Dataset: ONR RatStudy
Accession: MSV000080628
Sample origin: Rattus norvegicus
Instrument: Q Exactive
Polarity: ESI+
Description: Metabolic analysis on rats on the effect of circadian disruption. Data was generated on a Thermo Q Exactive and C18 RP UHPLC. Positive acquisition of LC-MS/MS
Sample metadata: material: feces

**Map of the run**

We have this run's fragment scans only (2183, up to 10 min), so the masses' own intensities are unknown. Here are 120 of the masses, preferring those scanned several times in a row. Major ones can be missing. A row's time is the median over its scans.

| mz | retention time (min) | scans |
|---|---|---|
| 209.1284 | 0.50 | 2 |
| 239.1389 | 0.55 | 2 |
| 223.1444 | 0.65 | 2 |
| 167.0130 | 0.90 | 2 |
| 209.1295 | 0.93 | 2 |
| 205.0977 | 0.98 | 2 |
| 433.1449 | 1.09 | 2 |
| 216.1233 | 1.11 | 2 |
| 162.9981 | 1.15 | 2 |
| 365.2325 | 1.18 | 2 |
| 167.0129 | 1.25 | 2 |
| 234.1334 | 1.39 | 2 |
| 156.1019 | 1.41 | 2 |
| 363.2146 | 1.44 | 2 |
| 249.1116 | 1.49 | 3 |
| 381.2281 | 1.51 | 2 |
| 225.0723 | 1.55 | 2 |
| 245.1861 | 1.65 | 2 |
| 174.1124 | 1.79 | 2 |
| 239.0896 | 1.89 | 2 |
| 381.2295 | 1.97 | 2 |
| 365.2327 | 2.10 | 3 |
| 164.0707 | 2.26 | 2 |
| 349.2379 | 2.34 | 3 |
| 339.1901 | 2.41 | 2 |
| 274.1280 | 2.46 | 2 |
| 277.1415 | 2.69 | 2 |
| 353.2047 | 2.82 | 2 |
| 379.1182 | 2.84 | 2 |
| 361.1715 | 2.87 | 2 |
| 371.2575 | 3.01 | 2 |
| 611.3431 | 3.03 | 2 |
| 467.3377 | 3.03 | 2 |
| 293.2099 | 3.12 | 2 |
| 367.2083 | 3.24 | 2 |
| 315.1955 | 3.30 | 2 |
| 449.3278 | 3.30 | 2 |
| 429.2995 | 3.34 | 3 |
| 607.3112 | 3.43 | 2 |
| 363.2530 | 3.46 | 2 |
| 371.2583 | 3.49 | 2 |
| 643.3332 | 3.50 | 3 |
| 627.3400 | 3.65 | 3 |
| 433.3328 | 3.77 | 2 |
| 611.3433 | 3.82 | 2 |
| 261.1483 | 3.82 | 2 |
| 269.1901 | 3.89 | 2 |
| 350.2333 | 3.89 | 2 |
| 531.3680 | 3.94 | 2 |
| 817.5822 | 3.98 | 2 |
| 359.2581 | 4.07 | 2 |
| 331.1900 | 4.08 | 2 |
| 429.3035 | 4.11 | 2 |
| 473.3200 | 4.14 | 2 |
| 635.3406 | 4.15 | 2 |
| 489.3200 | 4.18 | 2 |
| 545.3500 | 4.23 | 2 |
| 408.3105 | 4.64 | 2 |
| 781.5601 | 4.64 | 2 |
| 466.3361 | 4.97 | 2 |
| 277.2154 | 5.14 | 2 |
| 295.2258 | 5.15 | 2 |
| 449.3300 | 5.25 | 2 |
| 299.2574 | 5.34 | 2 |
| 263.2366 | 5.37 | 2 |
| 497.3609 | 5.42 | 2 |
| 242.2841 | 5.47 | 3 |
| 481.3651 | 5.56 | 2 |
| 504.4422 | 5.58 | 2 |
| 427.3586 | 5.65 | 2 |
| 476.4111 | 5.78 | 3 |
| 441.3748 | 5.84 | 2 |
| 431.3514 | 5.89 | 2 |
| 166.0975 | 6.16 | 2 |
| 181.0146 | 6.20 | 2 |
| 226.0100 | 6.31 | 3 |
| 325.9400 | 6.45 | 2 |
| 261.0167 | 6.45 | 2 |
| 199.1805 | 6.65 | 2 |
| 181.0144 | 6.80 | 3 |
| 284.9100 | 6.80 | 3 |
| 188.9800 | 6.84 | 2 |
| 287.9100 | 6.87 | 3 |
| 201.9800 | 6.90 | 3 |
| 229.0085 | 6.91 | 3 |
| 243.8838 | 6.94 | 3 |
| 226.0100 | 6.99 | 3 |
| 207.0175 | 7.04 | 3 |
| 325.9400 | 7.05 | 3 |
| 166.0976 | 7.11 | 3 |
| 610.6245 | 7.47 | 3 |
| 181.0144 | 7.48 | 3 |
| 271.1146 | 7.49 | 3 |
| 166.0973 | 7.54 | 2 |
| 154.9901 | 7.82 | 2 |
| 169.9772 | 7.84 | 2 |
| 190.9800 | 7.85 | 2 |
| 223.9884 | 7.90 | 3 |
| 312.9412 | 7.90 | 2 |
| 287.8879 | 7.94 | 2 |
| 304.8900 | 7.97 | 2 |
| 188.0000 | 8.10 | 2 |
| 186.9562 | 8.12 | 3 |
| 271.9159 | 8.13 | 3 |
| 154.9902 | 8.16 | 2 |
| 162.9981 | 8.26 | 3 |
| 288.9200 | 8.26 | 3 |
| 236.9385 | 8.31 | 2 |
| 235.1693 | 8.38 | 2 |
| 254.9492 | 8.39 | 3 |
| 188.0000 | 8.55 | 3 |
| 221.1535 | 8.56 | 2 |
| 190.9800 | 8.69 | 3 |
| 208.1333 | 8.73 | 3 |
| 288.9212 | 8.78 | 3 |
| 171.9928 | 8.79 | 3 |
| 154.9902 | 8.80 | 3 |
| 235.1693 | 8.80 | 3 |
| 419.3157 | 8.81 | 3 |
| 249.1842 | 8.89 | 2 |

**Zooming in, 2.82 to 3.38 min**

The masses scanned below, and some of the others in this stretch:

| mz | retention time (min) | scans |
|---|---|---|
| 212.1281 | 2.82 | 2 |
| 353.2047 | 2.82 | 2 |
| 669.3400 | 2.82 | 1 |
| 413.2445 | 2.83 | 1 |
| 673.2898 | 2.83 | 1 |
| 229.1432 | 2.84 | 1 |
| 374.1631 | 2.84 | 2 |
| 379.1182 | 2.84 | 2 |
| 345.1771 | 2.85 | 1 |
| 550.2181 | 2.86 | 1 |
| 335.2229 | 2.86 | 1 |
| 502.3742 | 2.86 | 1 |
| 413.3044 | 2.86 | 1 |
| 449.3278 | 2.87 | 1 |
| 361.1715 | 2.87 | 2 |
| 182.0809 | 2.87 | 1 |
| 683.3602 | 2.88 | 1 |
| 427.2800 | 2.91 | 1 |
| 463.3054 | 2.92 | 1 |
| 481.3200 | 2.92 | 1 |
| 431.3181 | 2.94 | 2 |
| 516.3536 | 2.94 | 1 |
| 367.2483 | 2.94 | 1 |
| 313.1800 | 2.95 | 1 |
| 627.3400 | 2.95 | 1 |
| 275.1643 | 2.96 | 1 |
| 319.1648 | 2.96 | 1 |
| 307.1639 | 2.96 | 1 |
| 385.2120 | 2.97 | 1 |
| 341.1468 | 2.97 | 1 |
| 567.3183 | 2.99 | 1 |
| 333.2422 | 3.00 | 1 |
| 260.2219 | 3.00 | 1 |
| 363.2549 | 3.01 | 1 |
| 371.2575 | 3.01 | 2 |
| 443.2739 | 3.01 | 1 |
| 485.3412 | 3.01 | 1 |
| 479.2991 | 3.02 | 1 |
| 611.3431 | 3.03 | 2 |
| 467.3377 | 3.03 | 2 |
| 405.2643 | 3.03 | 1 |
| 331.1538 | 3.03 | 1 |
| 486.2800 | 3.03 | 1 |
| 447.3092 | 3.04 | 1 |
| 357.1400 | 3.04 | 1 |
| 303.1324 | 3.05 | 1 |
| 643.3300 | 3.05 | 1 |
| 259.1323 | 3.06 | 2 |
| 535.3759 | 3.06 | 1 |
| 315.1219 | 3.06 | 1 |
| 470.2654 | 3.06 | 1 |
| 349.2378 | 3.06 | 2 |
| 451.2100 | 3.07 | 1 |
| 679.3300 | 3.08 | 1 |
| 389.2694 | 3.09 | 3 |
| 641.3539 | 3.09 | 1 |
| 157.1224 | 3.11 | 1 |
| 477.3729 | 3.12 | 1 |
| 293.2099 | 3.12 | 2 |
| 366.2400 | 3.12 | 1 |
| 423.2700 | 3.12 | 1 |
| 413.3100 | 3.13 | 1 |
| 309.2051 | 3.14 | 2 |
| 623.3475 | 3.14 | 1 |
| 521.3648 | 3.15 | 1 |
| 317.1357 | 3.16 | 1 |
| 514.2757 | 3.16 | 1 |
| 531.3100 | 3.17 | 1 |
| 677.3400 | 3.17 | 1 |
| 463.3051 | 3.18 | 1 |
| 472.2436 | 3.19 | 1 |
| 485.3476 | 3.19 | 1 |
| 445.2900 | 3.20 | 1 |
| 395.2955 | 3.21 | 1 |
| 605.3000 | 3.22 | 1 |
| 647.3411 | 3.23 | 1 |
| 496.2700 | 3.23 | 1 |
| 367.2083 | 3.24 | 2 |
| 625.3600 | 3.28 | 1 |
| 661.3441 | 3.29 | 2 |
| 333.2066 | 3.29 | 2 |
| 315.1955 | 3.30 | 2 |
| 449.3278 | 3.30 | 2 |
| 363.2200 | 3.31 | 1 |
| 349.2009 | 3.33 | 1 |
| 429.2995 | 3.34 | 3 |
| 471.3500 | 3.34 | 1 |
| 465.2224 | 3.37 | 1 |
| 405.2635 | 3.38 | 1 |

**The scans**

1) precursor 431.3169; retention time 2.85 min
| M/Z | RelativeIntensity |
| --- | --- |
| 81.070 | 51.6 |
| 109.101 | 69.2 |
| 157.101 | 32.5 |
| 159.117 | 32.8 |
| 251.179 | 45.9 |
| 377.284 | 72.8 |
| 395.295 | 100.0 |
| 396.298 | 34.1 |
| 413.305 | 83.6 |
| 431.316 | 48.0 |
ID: Assigned ions: 413.305 C27H41O3+, 395.295 C27H39O2+, 377.284 C27H37O+, 109.101 C8H13+. The ion is C27H43O4+. Class: Steroids and steroid derivatives.

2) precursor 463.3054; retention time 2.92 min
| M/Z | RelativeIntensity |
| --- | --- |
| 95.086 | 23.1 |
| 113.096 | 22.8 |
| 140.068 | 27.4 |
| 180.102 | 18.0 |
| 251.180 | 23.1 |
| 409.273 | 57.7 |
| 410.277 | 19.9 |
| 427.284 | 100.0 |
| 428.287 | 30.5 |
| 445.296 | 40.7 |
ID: Tentative composition C27H43O6+.

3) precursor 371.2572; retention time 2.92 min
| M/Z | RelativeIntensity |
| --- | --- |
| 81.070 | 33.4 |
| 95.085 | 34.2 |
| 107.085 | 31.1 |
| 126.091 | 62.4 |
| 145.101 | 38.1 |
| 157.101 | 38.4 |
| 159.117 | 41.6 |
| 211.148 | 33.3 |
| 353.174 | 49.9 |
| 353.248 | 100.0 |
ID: The ion is C24H35O3+.

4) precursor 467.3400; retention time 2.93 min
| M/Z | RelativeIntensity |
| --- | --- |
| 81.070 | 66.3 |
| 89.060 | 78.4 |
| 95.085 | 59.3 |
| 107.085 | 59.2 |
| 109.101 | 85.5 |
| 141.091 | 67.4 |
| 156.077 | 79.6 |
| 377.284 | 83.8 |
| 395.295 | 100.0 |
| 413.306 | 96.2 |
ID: Ion C27H47O6+, likely [M+H]+ of C27H46O6; structure open. Class: Steroids and steroid derivatives.

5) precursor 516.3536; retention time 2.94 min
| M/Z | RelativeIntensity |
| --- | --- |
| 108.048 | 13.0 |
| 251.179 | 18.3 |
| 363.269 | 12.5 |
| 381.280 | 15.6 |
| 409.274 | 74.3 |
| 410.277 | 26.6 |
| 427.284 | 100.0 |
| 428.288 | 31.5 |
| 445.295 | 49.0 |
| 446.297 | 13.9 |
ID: Fragment formulas: 445.295 C27H41O5+, 427.284 C27H39O4+, 381.280 C26H37O2+, 251.179 C19H23+. The ion is C27H50NO8+.

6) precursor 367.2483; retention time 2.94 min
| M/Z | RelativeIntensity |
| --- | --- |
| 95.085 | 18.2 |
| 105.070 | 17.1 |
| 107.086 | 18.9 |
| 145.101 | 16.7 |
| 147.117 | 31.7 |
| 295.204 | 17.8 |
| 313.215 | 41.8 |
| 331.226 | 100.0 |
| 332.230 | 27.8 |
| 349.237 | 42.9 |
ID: Assigned ions: 349.237 C21H33O4+, 331.226 C21H31O3+, 313.215 C21H29O2+. Ion C21H35O5+, likely [M+H]+ of C21H34O5; structure open.
Chance of each structure for C21H34O5 [M+H]+: Cortolone, CC12CCC(O)CC1CCC1C2C(=O)CC2(C)C1CCC2(O)C(O)CO (0.36); CC12CC(=O)C3C(CCC4C(O)C(O)CCC43C)C1CCC2C(O)CO (in silico) (0.03); none of these (0.61)

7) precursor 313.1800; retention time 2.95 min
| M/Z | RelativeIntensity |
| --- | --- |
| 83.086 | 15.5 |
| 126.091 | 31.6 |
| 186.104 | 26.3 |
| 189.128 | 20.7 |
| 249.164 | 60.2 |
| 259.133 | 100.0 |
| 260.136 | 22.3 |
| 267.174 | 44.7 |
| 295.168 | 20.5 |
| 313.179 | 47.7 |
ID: The ion is C20H25O3+.

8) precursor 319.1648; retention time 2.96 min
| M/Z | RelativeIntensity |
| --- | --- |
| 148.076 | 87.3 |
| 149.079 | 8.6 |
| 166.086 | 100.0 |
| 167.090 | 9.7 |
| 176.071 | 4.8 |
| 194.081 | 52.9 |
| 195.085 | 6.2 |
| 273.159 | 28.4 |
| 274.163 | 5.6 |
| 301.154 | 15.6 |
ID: The ion is C17H23N2O4+.

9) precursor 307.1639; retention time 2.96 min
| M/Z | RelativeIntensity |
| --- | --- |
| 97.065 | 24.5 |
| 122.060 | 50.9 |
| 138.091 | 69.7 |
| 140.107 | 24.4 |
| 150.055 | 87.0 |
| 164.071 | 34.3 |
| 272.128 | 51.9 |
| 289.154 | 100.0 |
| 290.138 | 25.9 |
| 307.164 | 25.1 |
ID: The ion is C16H23N2O4+.

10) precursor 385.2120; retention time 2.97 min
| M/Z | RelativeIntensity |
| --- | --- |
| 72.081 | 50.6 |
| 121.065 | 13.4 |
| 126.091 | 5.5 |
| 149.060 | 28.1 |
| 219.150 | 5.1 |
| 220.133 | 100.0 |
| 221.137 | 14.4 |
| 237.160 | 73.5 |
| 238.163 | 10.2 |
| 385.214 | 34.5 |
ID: The ion is C22H29N2O4+.

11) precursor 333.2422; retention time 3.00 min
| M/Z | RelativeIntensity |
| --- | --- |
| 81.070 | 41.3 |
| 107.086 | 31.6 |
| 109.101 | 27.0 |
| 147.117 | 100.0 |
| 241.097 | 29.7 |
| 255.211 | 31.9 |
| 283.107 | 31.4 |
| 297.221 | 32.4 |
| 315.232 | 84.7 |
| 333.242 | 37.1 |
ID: The ion is C21H33O3+. Class: Steroids and steroid derivatives.

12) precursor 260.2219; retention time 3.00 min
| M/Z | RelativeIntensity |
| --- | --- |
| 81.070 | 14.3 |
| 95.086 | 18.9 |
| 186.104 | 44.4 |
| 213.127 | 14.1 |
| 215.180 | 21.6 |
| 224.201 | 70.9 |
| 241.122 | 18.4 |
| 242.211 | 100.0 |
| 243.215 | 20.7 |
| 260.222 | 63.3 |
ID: Peaks explained: 242.211 C14H28NO2+, 224.201 C14H26NO+, 95.086 C7H11+. Ion C14H30NO3+, likely [M+H]+ of C14H29NO3; structure open. Class: Fatty Acyls.

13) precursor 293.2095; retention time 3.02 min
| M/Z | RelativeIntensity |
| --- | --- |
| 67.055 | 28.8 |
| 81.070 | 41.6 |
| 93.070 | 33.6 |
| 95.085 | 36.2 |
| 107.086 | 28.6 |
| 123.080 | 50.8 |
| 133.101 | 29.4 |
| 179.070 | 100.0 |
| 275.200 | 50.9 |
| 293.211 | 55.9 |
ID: Tentative composition C18H29O3+.

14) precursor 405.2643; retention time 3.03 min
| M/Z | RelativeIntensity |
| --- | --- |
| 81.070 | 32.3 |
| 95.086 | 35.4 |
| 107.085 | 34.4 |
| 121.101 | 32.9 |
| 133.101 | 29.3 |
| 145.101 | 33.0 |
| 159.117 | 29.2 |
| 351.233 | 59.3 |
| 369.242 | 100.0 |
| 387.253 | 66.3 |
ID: Ion C24H37O5+, likely [M+H]+ of C24H36O5; structure open. Class: Steroids and steroid derivatives.
Chance of each structure for C24H36O5 [M+H]+: 6,7-diketolithocholic acid, CC(CCC(=O)O)C1CCC2C3C(=O)C(=O)C4CC(O)CCC4(C)C3CCC12C (0.05); 3alpha,12alpha-Dihydroxy-6-oxo-5beta-chol-7-en-24-oic Acid, CC(CCC(=O)O)C1CCC2C3=CC(=O)C4CC(O)CCC4(C)C3CC(O)C21C (0.04); 2beta,3beta-Dihydroxy-6-oxo-5alpha-chol-7-en-24-oic acid, CC(CCC(=O)O)C1CCC2C3=CC(=O)C4CC(O)C(O)CC4(C)C3CCC21C (0.03); none of these (0.88)

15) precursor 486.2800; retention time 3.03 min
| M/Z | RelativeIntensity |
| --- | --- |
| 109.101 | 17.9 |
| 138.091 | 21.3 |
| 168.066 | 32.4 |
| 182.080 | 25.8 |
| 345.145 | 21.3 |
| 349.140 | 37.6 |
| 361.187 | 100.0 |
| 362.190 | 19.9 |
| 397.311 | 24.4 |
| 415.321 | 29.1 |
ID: Low-mass fragments fit 109.101 C8H13+.

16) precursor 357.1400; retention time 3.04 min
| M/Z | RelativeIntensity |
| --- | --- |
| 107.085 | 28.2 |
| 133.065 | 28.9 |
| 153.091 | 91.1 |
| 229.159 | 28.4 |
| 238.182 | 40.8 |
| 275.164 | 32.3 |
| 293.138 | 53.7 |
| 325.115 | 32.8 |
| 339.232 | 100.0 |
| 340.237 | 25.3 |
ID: Precursor loses CH4O to 325.115. Low-mass fragments fit 107.085 C8H11+.

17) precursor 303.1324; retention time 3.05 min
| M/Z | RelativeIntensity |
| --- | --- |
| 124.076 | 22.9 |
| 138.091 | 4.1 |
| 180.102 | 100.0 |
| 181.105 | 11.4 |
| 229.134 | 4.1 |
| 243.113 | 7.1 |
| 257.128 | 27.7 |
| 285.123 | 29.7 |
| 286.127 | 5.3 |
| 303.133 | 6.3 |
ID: Assigned product ions: 285.123 C16H17N2O3+, 257.128 C15H17N2O2+, 180.102 C10H14NO2+, 124.076 C7H10NO+. Ion C16H19N2O4+, likely [M+H]+ of C16H18N2O4; structure open.
Chance of each structure for C16H18N2O4 [M+H]+: C=CC1=C(C)C(=CC2=C(C)C(CCC(=O)O)C(=O)N2)NC1=O (0.17); none of these (0.83)

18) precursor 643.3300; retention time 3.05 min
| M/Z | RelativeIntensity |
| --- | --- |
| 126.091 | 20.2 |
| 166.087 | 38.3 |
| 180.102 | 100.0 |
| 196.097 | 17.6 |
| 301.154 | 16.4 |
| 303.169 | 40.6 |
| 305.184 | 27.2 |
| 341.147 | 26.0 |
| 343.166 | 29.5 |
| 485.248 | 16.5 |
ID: Tentative composition C28H47N6O11+. This spectrum alone may not be enough to confirm it.

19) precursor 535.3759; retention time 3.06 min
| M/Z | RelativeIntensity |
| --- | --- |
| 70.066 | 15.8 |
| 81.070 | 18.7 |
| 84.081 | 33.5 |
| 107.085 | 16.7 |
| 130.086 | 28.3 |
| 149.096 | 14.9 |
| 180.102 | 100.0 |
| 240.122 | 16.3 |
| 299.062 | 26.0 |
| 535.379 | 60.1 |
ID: Low-mass fragments fit 107.085 C8H11+, 84.081 C5H10N+, 81.070 C6H9+, 70.066 C4H8N+. Often a marker: 84.081 (lysine or pipecolate immonium), 70.066 (proline immonium); isomers are possible.

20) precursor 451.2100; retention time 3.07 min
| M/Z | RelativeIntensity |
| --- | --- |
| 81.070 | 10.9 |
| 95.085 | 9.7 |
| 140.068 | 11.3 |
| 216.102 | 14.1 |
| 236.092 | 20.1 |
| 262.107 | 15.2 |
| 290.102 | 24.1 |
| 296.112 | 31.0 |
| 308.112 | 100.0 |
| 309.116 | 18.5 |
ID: Tentative composition C22H31N2O8+. A better scan would help confirm this.

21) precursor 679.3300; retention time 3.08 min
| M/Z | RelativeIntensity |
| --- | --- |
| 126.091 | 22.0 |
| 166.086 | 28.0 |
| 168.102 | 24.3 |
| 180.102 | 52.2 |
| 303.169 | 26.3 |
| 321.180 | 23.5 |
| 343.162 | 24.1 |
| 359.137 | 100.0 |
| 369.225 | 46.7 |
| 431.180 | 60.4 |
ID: Tentative composition C34H48N4NaO9+. Another ion of the same compound would help confirm this.

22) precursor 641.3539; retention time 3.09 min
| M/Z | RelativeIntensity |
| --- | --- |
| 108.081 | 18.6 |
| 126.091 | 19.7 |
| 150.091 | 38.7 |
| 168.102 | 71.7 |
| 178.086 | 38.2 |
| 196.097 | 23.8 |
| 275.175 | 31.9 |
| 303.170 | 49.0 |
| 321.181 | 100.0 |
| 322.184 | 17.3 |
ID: Tentative composition C34H49N4O8+. Another ion of the same compound would help confirm this.

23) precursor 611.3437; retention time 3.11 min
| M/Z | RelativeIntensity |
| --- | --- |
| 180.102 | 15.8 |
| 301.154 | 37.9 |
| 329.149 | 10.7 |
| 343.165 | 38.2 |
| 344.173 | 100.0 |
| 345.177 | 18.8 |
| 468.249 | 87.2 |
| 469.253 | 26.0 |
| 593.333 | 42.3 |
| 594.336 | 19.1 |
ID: Assigned ions: 593.333 C33H45N4O6+, 468.249 C26H34N3O5+, 343.165 C19H23N2O4+. Ion C33H47N4O7+, likely [M+H]+ of C33H46N4O7; structure open. Class: Tetrapyrroles and derivatives.

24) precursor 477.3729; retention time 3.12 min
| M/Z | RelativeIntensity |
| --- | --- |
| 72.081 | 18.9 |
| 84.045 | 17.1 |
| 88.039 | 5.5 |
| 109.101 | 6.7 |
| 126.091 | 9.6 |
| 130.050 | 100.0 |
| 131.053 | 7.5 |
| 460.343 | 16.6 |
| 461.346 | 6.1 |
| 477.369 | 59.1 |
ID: Ion C28H49N2O4+, likely [M+H]+ of C28H48N2O4; structure open. Class: Steroids and steroid derivatives.
Chance of each structure for C28H48N2O4 [M+H]+: CC(CCC(=O)NCCCCN)C1CCC2C3C(=O)C(O)C4CC(O)CCC4(C)C3CCC12C (in silico) (0.11); CC(CCC(=O)NCCCCN)C1CCC2C3C(=O)CC4CC(O)CCC4(C)C3CC(O)C12C (in silico) (0.03); none of these (0.86)

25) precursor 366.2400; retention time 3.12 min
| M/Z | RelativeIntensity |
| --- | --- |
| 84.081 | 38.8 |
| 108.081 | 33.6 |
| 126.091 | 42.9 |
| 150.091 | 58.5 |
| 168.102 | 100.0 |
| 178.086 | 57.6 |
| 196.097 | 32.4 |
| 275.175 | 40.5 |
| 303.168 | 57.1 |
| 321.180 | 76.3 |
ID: Low-mass fragments fit 108.081 C7H10N+, 84.081 C5H10N+. Often a marker: 84.081 (lysine or pipecolate immonium); isomers are possible.

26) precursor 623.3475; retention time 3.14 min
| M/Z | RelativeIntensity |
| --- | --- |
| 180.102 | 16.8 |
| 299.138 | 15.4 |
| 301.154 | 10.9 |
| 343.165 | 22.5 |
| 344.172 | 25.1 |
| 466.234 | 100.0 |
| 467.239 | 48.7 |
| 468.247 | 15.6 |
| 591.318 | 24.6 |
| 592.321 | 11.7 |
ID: Tentative composition C34H47N4O7+.

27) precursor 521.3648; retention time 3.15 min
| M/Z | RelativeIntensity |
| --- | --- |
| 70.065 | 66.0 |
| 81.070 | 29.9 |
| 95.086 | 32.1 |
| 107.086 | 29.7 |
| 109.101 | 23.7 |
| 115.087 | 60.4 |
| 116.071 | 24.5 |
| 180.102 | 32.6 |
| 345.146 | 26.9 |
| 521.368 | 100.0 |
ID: Formula candidates: C26H53N2O6S+ 0.09. Low-mass fragments fit 115.087 C5H11N2O+, 107.086 C8H11+, 95.086 C7H11+, 81.070 C6H9+, 70.065 C4H8N+. Often a marker: 70.065 (proline immonium); isomers are possible.

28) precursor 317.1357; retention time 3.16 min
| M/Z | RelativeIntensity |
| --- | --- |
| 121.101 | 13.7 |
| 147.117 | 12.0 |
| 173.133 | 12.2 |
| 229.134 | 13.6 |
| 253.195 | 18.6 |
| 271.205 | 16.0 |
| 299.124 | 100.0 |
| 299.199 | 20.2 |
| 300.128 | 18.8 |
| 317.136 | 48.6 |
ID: Assigned ions: 299.124 C16H20NaO4+, 173.133 C13H17+, 147.117 C11H15+. Ion C16H22NaO5+, likely [M+Na]+ of C16H22O5; structure open.

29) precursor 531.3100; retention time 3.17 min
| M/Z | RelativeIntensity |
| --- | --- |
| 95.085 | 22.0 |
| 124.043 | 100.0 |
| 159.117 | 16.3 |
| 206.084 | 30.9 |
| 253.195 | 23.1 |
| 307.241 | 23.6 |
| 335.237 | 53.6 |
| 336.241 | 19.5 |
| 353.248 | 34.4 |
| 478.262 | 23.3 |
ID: [M+NH4]+ of C26H43NO7S; a weak lead is CC(C=CC(=O)NCCS(=O)(=O)O)C1CCC2C3C(O)C(O)C4CC(O)CCC4(C)C3CCC12C or something close to it.
Chance of each structure for C26H43NO7S [M+NH4]+: CC(C=CC(=O)NCCS(=O)(=O)O)C1CCC2C3C(O)C(O)C4CC(O)CCC4(C)C3CCC12C (0.43); none of these (0.57)

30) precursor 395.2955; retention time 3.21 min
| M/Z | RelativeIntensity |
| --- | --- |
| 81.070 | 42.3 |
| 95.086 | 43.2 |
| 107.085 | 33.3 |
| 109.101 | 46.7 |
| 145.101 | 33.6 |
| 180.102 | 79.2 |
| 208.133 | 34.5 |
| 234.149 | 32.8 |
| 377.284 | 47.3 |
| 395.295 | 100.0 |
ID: The ion is C27H39O2+.
Chance of each structure: Calcipotriol, C=C1C(=CC=C2CCCC3(C)C2CCC3C(C)C=CC(O)C2CC2)CC(O)CC1O as [M+H-H2O]+ (0.17); CC(C=CC(O)C(C)(C)O)C1CCC2C3=CC=C4CC(O)CC(O)C4(C)C3CCC21C as [M+H-2H2O]+ (in silico) (0.05); none of these (0.78)

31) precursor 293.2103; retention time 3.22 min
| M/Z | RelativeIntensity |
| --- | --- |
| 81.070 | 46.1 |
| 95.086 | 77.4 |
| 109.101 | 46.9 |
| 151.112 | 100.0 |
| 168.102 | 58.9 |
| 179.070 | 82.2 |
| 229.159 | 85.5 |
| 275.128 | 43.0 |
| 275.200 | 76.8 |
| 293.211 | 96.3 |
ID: Fragment formulas: 229.159 C16H21O+, 179.070 C10H11O3+, 151.112 C10H15O+, 95.086 C7H11+. The ion is C18H29O3+.

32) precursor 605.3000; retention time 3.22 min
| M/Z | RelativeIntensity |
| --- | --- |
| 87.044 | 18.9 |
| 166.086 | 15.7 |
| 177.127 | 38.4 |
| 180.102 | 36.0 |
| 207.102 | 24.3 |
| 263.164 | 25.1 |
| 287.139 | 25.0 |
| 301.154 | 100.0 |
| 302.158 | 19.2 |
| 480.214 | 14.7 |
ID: Low-mass fragments fit 87.044 C4H7O2+.

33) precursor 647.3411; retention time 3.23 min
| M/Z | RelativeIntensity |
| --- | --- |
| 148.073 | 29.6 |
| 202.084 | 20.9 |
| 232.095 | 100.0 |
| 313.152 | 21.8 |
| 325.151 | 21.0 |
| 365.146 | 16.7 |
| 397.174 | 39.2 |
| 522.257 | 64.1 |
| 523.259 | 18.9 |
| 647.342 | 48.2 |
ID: Ion C34H48N4NaO7+, likely [M+Na]+ of C34H48N4O7; structure open.

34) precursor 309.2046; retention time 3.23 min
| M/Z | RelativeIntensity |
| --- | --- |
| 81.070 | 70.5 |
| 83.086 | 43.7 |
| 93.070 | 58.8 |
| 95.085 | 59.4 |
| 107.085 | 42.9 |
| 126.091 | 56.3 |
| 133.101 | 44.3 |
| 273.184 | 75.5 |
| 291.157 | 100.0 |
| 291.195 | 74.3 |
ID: Tentative composition C18H29O4+.

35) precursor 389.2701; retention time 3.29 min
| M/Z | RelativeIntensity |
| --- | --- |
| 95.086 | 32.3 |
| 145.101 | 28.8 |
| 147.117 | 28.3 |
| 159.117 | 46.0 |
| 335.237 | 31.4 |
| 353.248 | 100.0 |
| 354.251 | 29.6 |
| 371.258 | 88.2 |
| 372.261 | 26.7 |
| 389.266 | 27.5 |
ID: Assigned product ions: 371.258 C24H35O3+, 353.248 C24H33O2+, 159.117 C12H15+, 95.086 C7H11+. The ion is C24H37O4+. Class: Steroids and steroid derivatives.

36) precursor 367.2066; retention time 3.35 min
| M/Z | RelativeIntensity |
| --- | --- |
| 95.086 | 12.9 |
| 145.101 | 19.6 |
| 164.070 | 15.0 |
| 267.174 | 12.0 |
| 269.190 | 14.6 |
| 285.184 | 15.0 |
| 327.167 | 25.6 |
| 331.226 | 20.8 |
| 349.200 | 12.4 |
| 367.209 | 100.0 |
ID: Low-mass fragments fit 145.101 C11H13+, 95.086 C7H11+.

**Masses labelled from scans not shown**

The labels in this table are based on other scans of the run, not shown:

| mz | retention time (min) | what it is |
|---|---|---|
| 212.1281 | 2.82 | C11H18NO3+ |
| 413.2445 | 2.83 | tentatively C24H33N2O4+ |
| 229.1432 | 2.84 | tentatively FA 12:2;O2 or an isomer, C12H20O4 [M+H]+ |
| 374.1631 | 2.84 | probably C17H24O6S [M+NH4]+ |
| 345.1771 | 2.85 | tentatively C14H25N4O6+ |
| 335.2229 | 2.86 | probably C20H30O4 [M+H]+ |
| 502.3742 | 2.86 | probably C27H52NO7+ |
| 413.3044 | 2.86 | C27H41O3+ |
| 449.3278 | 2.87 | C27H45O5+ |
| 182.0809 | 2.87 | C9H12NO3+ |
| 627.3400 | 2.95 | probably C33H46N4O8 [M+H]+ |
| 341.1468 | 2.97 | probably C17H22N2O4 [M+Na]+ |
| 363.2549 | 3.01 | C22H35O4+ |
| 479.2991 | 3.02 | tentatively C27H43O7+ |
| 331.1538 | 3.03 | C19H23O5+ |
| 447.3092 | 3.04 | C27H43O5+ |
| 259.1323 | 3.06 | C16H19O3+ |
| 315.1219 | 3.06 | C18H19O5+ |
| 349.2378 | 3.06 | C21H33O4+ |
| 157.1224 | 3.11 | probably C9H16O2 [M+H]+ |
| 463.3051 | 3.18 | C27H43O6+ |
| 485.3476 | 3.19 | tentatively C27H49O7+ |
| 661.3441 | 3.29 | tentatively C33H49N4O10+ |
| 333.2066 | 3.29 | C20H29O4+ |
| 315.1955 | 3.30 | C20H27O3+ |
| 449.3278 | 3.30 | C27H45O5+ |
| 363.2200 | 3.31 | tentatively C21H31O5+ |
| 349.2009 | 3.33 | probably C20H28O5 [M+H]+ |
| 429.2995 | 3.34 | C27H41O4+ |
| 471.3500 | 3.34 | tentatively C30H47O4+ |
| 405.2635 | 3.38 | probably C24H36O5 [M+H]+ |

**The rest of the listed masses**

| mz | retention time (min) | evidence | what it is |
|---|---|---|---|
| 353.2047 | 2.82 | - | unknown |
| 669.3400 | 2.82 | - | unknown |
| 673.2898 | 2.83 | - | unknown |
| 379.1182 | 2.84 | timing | probably [M+Na]+ of the molecule that gives 374.1631 (C17H24O6S) |
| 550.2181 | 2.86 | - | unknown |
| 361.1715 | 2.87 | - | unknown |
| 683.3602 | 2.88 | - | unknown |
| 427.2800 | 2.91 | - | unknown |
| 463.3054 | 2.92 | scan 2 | tentatively C27H43O6+ |
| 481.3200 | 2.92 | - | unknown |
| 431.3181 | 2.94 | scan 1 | C27H43O4+ |
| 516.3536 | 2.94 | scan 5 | C27H50NO8+ |
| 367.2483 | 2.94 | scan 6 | probably C21H34O5 [M+H]+ |
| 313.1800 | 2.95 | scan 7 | C20H25O3+ |
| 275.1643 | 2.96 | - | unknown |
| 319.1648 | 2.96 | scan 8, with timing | probably [M+H]+ of the molecule that gives 341.1468 (C17H22N2O4) |
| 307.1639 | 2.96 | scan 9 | C16H23N2O4+ |
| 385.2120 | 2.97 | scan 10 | C22H29N2O4+ |
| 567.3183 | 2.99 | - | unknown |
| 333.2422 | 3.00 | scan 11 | C21H33O3+ |
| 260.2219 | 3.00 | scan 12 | probably C14H29NO3 [M+H]+ |
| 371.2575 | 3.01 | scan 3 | C24H35O3+ |
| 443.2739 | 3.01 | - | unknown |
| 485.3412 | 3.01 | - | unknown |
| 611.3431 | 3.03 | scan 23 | probably C33H46N4O7 [M+H]+ |
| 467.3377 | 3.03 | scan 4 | probably C27H46O6 [M+H]+ |
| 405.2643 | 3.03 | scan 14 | probably C24H36O5 [M+H]+ |
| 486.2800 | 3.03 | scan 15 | unknown |
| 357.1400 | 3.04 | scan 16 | unknown |
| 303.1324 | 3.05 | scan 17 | probably C16H18N2O4 [M+H]+ |
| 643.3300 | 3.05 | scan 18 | tentatively C28H47N6O11+ |
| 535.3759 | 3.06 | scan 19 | unknown |
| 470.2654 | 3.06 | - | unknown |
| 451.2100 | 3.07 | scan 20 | tentatively C22H31N2O8+ |
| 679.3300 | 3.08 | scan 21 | tentatively C34H48N4NaO9+ |
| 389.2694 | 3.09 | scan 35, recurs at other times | C24H37O4+ (perhaps background, or a peak's tail) |
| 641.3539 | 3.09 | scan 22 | tentatively C34H49N4O8+ |
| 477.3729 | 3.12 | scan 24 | probably C28H48N2O4 [M+H]+ |
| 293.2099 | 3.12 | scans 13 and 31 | tentatively C18H29O3+ |
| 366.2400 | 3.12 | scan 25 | unknown |
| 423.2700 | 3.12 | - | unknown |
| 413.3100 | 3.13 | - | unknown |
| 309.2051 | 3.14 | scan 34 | tentatively C18H29O4+ |
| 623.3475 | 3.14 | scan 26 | tentatively C34H47N4O7+ |
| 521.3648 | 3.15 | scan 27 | unknown |
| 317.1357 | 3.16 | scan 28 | probably C16H22O5 [M+Na]+ |
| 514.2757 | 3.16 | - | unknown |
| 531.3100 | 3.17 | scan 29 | tentatively CC(C=CC(=O)NCCS(=O)(=O)O)C1CCC2C3C(O)C(O)C4CC(O)CCC4(C)C3CCC12C or an isomer, C26H43NO7S [M+NH4]+ |
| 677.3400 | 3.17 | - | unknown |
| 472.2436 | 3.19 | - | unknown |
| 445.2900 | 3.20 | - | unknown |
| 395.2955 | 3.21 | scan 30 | C27H39O2+ |
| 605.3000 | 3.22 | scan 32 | unknown |
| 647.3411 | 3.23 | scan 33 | probably C34H48N4O7 [M+Na]+ |
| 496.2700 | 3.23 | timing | probably [M+H-H2O]+ of the molecule that gives 531.3100 (C26H43NO7S) |
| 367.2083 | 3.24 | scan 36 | unknown |
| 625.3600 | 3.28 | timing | probably [M+H]+ of the molecule that gives 647.3411 (C34H48N4O7) |
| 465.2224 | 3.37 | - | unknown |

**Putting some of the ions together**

- At 2.84 min, 2 masses probably come from one molecule, C17H24O6S: 374.1631 [M+NH4]+ and 379.1182 [M+Na]+.
- At 2.97 min, 2 masses probably come from one molecule, C17H22N2O4: 341.1468 [M+Na]+ and 319.1648 [M+H]+.
- At 3.17 min, 2 masses probably come from one molecule, tentatively CC(C=CC(=O)NCCS(=O)(=O)O)C1CCC2C3C(O)C(O)C4CC(O)CCC4(C)C3CCC12C or an isomer (C26H43NO7S): 531.3100 [M+NH4]+ and 496.2700 [M+H-H2O]+.
- At 3.23 min, 2 masses probably come from one molecule, C34H48N4O7: 647.3411 [M+Na]+ and 625.3600 [M+H]+.